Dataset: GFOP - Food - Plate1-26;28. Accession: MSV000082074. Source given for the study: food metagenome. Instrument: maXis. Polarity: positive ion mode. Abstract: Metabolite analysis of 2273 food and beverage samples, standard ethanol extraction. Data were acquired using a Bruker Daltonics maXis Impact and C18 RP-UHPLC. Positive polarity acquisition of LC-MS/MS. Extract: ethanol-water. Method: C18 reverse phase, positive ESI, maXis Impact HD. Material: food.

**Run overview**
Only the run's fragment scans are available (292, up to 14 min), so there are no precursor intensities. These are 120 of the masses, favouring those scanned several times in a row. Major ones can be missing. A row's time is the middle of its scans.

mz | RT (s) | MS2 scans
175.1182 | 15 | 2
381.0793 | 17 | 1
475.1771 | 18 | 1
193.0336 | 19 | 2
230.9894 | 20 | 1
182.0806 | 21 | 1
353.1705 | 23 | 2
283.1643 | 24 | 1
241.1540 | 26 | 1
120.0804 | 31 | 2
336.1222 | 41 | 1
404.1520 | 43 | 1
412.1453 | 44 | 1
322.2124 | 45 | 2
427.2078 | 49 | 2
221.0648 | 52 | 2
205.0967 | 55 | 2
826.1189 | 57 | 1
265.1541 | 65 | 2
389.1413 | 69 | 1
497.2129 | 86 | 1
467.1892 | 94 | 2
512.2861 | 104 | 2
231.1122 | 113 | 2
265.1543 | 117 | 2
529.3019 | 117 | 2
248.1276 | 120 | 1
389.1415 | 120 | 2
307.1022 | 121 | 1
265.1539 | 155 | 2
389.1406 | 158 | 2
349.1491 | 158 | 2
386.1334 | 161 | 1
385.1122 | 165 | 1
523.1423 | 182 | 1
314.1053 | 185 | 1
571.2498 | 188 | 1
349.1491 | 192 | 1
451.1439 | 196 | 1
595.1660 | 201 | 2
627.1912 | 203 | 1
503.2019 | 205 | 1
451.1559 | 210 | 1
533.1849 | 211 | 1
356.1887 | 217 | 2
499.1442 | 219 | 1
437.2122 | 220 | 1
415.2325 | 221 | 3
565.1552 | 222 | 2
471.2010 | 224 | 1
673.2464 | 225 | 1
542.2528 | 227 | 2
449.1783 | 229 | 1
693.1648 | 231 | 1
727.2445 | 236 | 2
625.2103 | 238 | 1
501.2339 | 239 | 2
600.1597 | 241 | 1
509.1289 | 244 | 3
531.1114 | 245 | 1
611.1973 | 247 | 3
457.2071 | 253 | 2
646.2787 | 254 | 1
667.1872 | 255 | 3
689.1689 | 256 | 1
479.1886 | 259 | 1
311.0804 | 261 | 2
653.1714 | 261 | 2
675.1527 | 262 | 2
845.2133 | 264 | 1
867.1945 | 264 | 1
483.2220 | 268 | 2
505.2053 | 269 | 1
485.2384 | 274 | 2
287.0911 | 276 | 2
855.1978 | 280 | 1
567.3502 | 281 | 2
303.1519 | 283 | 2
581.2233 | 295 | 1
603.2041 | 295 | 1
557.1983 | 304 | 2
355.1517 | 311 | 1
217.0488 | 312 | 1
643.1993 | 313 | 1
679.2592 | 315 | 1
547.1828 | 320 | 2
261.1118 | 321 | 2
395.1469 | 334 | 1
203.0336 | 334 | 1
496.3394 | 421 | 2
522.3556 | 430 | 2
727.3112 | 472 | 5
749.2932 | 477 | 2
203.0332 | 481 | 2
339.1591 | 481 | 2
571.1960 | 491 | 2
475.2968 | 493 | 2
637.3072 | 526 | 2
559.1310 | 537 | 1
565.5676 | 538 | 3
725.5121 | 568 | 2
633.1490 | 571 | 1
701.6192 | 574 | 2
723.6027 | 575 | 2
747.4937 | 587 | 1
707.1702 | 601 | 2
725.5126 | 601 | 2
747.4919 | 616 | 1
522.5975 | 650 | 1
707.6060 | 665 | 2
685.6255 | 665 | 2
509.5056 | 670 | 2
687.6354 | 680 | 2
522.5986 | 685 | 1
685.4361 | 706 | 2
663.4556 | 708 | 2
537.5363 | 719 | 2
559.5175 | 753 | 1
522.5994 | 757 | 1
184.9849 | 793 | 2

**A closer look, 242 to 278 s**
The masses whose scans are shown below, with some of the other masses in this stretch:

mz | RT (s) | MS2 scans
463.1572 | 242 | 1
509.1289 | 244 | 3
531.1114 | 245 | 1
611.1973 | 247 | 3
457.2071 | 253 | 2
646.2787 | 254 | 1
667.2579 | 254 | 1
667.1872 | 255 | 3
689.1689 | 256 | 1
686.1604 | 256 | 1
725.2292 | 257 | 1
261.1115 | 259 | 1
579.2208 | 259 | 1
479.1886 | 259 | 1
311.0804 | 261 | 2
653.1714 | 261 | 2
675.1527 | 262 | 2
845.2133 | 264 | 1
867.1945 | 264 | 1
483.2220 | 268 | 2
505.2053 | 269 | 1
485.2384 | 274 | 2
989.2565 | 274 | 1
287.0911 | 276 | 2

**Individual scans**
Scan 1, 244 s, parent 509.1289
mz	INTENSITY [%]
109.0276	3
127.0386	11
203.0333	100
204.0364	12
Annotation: Tentatively CC(O)(CC(=O)O)CC(=O)OCC1OC(Oc2c3ccoc3cc3oc(=O)ccc23)C(O)C(O)C1O or a related isomer (C23H24O13, [M+H]+).
Peaks:
- 203.0333 C11H7O4+
- 127.0386 C6H7O3+

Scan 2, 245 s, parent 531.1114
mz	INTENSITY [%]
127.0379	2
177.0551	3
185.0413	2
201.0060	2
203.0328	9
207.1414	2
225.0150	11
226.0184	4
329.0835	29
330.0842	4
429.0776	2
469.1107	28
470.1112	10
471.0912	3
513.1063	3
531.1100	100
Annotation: Appears at about the same time as scan 1, and together they fit one molecule, C23H24O13, as [M+H]+ there and [M+Na]+ here. The ion is then C23H24NaO13+.
Peaks:
- 531.1100 C23H24NaO13+ precursor
- 471.0912 C23H19O11+
- 469.1107 C22H22NaO10+ (loss of CH2O3)
- 429.0776 C19H18NaO10+ (loss of C4H6O3)
- 329.0835 C12H18NaO9+
- 225.0150 C11H6NaO4+
- 203.0328 C11H7O4+
- 185.0413 C6H10NaO5+
- 177.0551 C10H9O3+
- 127.0379 C6H7O3+
Chance of each structure for C23H24O13 [M+Na]+:
- 30% CC(O)(CC(=O)O)CC(=O)OCC1OC(Oc2c3ccoc3cc3oc(=O)ccc23)C(O)C(O)C1O
- 70% something else

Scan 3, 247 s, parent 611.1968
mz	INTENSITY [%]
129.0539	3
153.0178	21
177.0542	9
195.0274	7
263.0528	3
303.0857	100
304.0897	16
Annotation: Tentatively Hesperidin, COc1ccc(C2CC(=O)c3c(O)cc(OC4OC(COC5OC(C)C(O)C(O)C5O)C(O)C(O)C4O)cc3O2)cc1O or a related isomer (C28H34O15, [M+H]+).
Peaks:
- 303.0857 C16H15O6+
- 195.0274 C9H7O5+
- 177.0542 C10H9O3+
- 153.0178 C7H5O4+

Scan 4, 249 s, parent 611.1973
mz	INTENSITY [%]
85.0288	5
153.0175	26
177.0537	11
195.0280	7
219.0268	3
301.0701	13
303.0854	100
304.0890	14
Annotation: Hesperidin, C28H34O15, [M+H]+, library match (level 2). SMILES COc1ccc(C2CC(=O)c3c(O)cc(OC4OC(COC5OC(C)C(O)C(O)C5O)C(O)C(O)C4O)cc3O2)cc1O Ambiguous: Neohesperidin (COc1ccc(C2CC(=O)c3c(O)cc(OC4OC(CO)C(O)C(O)C4OC4OC(C)C(O)C(O)C4O)cc3O2)cc1O) fits too.
Peaks:
- 303.0854 C16H15O6+
- 301.0701 C16H13O6+
- 195.0280 C9H7O5+
- 177.0537 C10H9O3+
- 153.0175 C7H5O4+
- 85.0288 C4H5O2+

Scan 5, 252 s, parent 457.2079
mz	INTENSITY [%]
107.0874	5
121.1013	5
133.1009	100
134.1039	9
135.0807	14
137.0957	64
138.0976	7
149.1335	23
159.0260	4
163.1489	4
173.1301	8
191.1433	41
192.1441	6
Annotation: Composition C22H33O10+; not identified further.
Peaks:
- 191.1433 C13H19O+
- 137.0957 C9H13O+
- 135.0807 C9H11O+
- 133.1009 C10H13+
- 121.1013 C9H13+

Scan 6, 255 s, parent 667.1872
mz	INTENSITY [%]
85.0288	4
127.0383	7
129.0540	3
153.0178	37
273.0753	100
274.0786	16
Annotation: Tentatively 6''-O-Malonylnaringin, CC1OC(OC2C(Oc3cc(O)c4c(c3)OC(c3ccc(O)cc3)CC4=O)OC(COC(=O)CC(=O)O)C(O)C2O)C(O)C(O)C1O or a related isomer (C30H34O17, [M+H]+).
Peaks:
- 273.0753 C15H13O5+
- 153.0178 C7H5O4+
- 127.0383 C6H7O3+
Chance of each structure for C30H34O17 [M+H]+:
- 34% 6''-O-Malonylnaringin, CC1OC(OC2C(Oc3cc(O)c4c(c3)OC(c3ccc(O)cc3)CC4=O)OC(COC(=O)CC(=O)O)C(O)C2O)C(O)C(O)C1O
- 66% something else

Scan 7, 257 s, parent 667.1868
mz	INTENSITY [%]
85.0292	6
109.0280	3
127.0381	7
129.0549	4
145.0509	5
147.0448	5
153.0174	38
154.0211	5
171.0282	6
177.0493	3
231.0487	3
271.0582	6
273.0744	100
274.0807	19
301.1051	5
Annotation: Level 3: related to the [M+H]+ ion of Melitidin, CC1OC(OC2C(Oc3cc(O)c4c(c3)OC(c3ccc(O)cc3)CC4=O)OC(COC(=O)CC(C)(O)CC(=O)O)C(O)C2O)C(O)C(O)C1O, with -C3H6O (-58.0419 Da). That gives C30H34O17 ([M+H]+). The scaffold is a hypothesis.
Peaks:
- 273.0744 C15H13O5+
- 231.0487 C9H11O7+
- 171.0282 C7H7O5+
- 153.0174 C7H5O4+
- 129.0549 C6H9O3+
- 127.0381 C6H7O3+
- 109.0280 C6H5O2+

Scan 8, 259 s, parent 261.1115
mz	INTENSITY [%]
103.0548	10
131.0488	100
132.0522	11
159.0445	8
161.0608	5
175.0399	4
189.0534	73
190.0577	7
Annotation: Likely formula C15H16O4 ([M+H]+, ion C15H17O4+). Likely class: Coumarins and derivatives.
Peaks:
- 189.0534 C11H9O3+ (loss of C4H8O)
- 159.0445 C10H7O2+ (loss of C5H10O2)
- 131.0488 C9H7O+ (loss of C6H10O3)
- 103.0548 C8H7+ (loss of C7H10O4)
Chance of each structure:
- 13% Meranzin, COc1ccc2ccc(=O)oc2c1CC(O)C(C)(C)O as [M+H-H2O]+
- 9% Isomeranzin, COc1ccc2ccc(=O)oc2c1CC(=O)C(C)C as [M+H]+
- 8% Meranzin, COc1ccc2ccc(=O)oc2c1CC1OC1(C)C as [M+H]+
- 70% something else

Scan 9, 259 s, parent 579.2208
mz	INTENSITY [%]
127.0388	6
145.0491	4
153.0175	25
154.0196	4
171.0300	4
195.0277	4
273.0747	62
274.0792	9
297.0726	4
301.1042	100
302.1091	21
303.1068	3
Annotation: Best ion formula, uncertain: C30H36NaO10+.
Peaks:
- 301.1042 C15H18NaO5+
- 273.0747 C15H13O5+
- 195.0277 C9H7O5+
- 153.0175 C7H5O4+
- 127.0388 C6H7O3+

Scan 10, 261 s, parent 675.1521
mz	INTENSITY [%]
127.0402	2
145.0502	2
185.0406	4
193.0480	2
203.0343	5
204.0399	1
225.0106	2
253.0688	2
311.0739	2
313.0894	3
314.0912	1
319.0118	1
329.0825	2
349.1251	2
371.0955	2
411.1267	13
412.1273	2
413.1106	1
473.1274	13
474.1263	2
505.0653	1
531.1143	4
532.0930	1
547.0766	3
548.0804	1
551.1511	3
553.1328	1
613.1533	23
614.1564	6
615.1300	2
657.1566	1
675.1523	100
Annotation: Likely formula C29H32O17 ([M+Na]+, ion C29H32NaO17+).
Peaks:
- 675.1523 C29H32NaO17+ precursor
- 615.1300 C27H28NaO15+ (loss of C2H4O2)
- 613.1533 C28H30NaO14+ (loss of CH2O3)
- 551.1511 C27H28NaO11+ (loss of C2H4O6)
- 531.1143 C25H23O13+ (loss of C4H9NaO4)
- 474.1263 C25H23NaO8+•
- 329.0825 C12H18NaO9+
- 203.0343 C11H7O4+
- 193.0480 C10H9O4+
- 185.0406 C6H10NaO5+

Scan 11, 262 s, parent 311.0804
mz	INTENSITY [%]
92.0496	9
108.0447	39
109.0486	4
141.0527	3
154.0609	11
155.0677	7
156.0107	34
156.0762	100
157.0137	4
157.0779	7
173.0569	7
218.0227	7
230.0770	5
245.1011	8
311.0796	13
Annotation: [M+H]+ of C12H14N4O4S, probably Sulfadimethoxine, COc1cc(NS(=O)(=O)c2ccc(N)cc2)nc(OC)n1.
Peaks:
- 311.0796 C12H15N4O4S+ precursor
- 245.1011 C12H13N4O2+ (loss of H2O2S)
- 218.0227 C6H8N3O4S+ (loss of C6H7N)
- 156.0762 C6H10N3O2+ (loss of C6H5NO2S)
- 156.0107 C6H6NO2S+ (loss of C6H9N3O2)
- 154.0609 C6H8N3O2+ (loss of C6H7NO2S)
- 108.0447 C6H6NO+
- 92.0496 C6H6N+
Chance of each structure for C12H14N4O4S [M+H]+:
- 79% Sulfadimethoxine, COc1cc(NS(=O)(=O)c2ccc(N)cc2)nc(OC)n1
- 9% sulphamoprine, COc1cc(OC)nc(NS(=O)(=O)c2ccc(N)cc2)n1
- 5% Sulfadoxine, COc1ncnc(NS(=O)(=O)c2ccc(N)cc2)c1OC
- 7% something else

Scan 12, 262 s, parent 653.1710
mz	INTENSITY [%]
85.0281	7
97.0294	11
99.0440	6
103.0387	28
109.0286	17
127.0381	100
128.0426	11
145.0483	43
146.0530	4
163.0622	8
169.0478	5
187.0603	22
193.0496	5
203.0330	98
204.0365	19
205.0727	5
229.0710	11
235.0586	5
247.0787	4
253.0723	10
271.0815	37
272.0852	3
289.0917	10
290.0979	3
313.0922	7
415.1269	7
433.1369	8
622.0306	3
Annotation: Comes out with scan 10, and the two masses fit one molecule, C29H32O17, as [M+Na]+ there and [M+H]+ here. The ion is then C29H33O17+.
Peaks:
- 313.0922 C14H17O8+
- 289.0917 C12H17O8+
- 271.0815 C12H15O7+
- 235.0586 C12H11O5+
- 229.0710 C10H13O6+
- 203.0330 C11H7O4+
- 193.0496 C10H9O4+
- 187.0603 C8H11O5+
- 145.0483 C6H9O4+
- 127.0381 C6H7O3+
- 109.0286 C6H5O2+
- 103.0387 C4H7O3+
- 99.0440 C5H7O2+
- 85.0281 C4H5O2+

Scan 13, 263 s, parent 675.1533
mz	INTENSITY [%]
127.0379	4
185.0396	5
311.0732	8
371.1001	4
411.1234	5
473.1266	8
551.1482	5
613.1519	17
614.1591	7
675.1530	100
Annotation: Likely formula C29H32O17 ([M+Na]+, ion C29H32NaO17+).
Peaks:
- 675.1530 C29H32NaO17+ precursor
- 614.1591 C28H31NaO14+•
- 613.1519 C28H30NaO14+ (loss of CH2O3)
- 551.1482 C27H28NaO11+ (loss of C2H4O6)
- 311.0732 C12H16NaO8+
- 127.0379 C6H7O3+

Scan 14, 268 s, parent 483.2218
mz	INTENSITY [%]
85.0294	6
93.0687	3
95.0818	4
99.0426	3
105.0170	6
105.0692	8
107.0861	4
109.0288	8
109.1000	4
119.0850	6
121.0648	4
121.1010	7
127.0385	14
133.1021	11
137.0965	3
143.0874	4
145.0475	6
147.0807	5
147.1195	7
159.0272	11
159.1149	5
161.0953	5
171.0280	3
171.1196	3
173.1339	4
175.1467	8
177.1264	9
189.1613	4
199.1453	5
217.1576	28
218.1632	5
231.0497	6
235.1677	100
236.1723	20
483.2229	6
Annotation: Composition C24H35O10+; not identified further.
Peaks:
- 483.2229 C24H35O10+ precursor
- 235.1677 C15H23O2+
- 231.0497 C9H11O7+
- 217.1576 C15H21O+
- 177.1264 C12H17O+
- 175.1467 C13H19+
- 161.0953 C11H13O+
- 147.0807 C10H11O+
- 127.0385 C6H7O3+
- 121.1010 C9H13+
- 121.0648 C8H9O+
- 119.0850 C9H11+
- 109.1000 C8H13+
- 109.0288 C6H5O2+
- 107.0861 C8H11+
- 105.0692 C8H9+
- 105.0170 C3H5O4+

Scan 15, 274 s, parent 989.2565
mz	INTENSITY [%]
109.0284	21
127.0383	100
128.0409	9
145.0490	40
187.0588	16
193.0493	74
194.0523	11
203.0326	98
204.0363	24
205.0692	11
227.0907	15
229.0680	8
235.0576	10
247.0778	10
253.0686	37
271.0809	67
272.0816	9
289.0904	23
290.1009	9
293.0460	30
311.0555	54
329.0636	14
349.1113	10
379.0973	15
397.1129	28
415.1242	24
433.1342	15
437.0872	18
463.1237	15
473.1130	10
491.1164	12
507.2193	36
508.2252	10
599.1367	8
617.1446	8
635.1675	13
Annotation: Small ions: 109.0284 C6H5O2+. No confident formula. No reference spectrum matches.

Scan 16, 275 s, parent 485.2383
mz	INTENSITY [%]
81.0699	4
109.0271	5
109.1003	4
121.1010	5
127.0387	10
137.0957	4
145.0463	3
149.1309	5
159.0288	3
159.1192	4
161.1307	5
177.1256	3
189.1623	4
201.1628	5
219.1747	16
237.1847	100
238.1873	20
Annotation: Composition C24H37O10+; not identified further.
Peaks:
- 237.1847 C15H25O2+
- 219.1747 C15H23O+
- 201.1628 C15H21+
- 137.0957 C9H13O+
- 127.0387 C6H7O3+
- 121.1010 C9H13+
- 109.0271 C6H5O2+

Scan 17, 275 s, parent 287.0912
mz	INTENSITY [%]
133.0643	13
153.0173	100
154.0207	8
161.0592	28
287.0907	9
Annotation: isosakuranetin, C16H14O5, [M+H]+, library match (level 2). SMILES COc1ccc(C2CC(=O)c3c(O)cc(O)cc3O2)cc1.
Peaks:
- 287.0907 C16H15O5+ precursor
- 161.0592 C10H9O2+ (loss of C6H6O3)
- 153.0173 C7H5O4+ (loss of C9H10O)
- 133.0643 C9H9O+ (loss of C7H6O4)

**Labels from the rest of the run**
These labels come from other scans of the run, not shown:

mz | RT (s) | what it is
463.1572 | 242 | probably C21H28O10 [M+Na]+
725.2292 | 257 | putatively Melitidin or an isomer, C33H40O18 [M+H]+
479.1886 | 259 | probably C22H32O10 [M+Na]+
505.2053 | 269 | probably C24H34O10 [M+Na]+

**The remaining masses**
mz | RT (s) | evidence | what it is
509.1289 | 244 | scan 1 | tentatively CC(O)(CC(=O)O)CC(=O)OCC1OC(Oc2c3ccoc3cc3oc(=O)ccc23)C(O)C(O)C1O or an isomer, C23H24O13 [M+H]+
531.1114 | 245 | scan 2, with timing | probably [M+Na]+ of the molecule that gives 509.1289 (C23H24O13)
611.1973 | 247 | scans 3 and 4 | putatively Hesperidin or an isomer, C28H34O15 [M+H]+
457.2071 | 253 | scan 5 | C22H33O10+
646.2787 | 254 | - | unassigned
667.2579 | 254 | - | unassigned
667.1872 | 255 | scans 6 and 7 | tentatively 6''-O-Malonylnaringin or an isomer, C30H34O17 [M+H]+
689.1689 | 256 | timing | probably [M+Na]+ of the molecule that gives 667.1872 (tentatively 6''-O-Malonylnaringin or an isomer)
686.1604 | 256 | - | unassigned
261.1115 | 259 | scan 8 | probably C15H16O4 [M+H]+
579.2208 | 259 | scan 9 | tentatively C30H36NaO10+
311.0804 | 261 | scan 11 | likely Sulfadimethoxine, C12H14N4O4S [M+H]+, often an added standard
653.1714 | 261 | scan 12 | probably C29H32O17 [M+H]+
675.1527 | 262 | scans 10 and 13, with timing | probably [M+Na]+ of the molecule that gives 653.1714 (C29H32O17)
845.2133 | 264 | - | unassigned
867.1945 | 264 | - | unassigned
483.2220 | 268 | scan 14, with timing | probably [M+H]+ of the molecule that gives 505.2053 (C24H34O10)
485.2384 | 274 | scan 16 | C24H37O10+
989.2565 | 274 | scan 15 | unassigned
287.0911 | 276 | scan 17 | putatively isosakuranetin, C16H14O5 [M+H]+

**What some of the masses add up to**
- At 244 s, 2 masses probably come from one molecule, tentatively CC(O)(CC(=O)O)CC(=O)OCC1OC(Oc2c3ccoc3cc3oc(=O)ccc23)C(O)C(O)C1O or an isomer (C23H24O13): 509.1289 [M+H]+ and 531.1114 [M+Na]+.
- At 255 s, 2 masses probably come from one molecule, tentatively 6''-O-Malonylnaringin or an isomer (C30H34O17): 667.1872 [M+H]+ and 689.1689 [M+Na]+.
- At 261 s, 2 masses probably come from one molecule, C29H32O17: 653.1714 [M+H]+ and 675.1527 [M+Na]+.
- At 269 s, 2 masses probably come from one molecule, C24H34O10: 505.2053 [M+Na]+ and 483.2220 [M+H]+.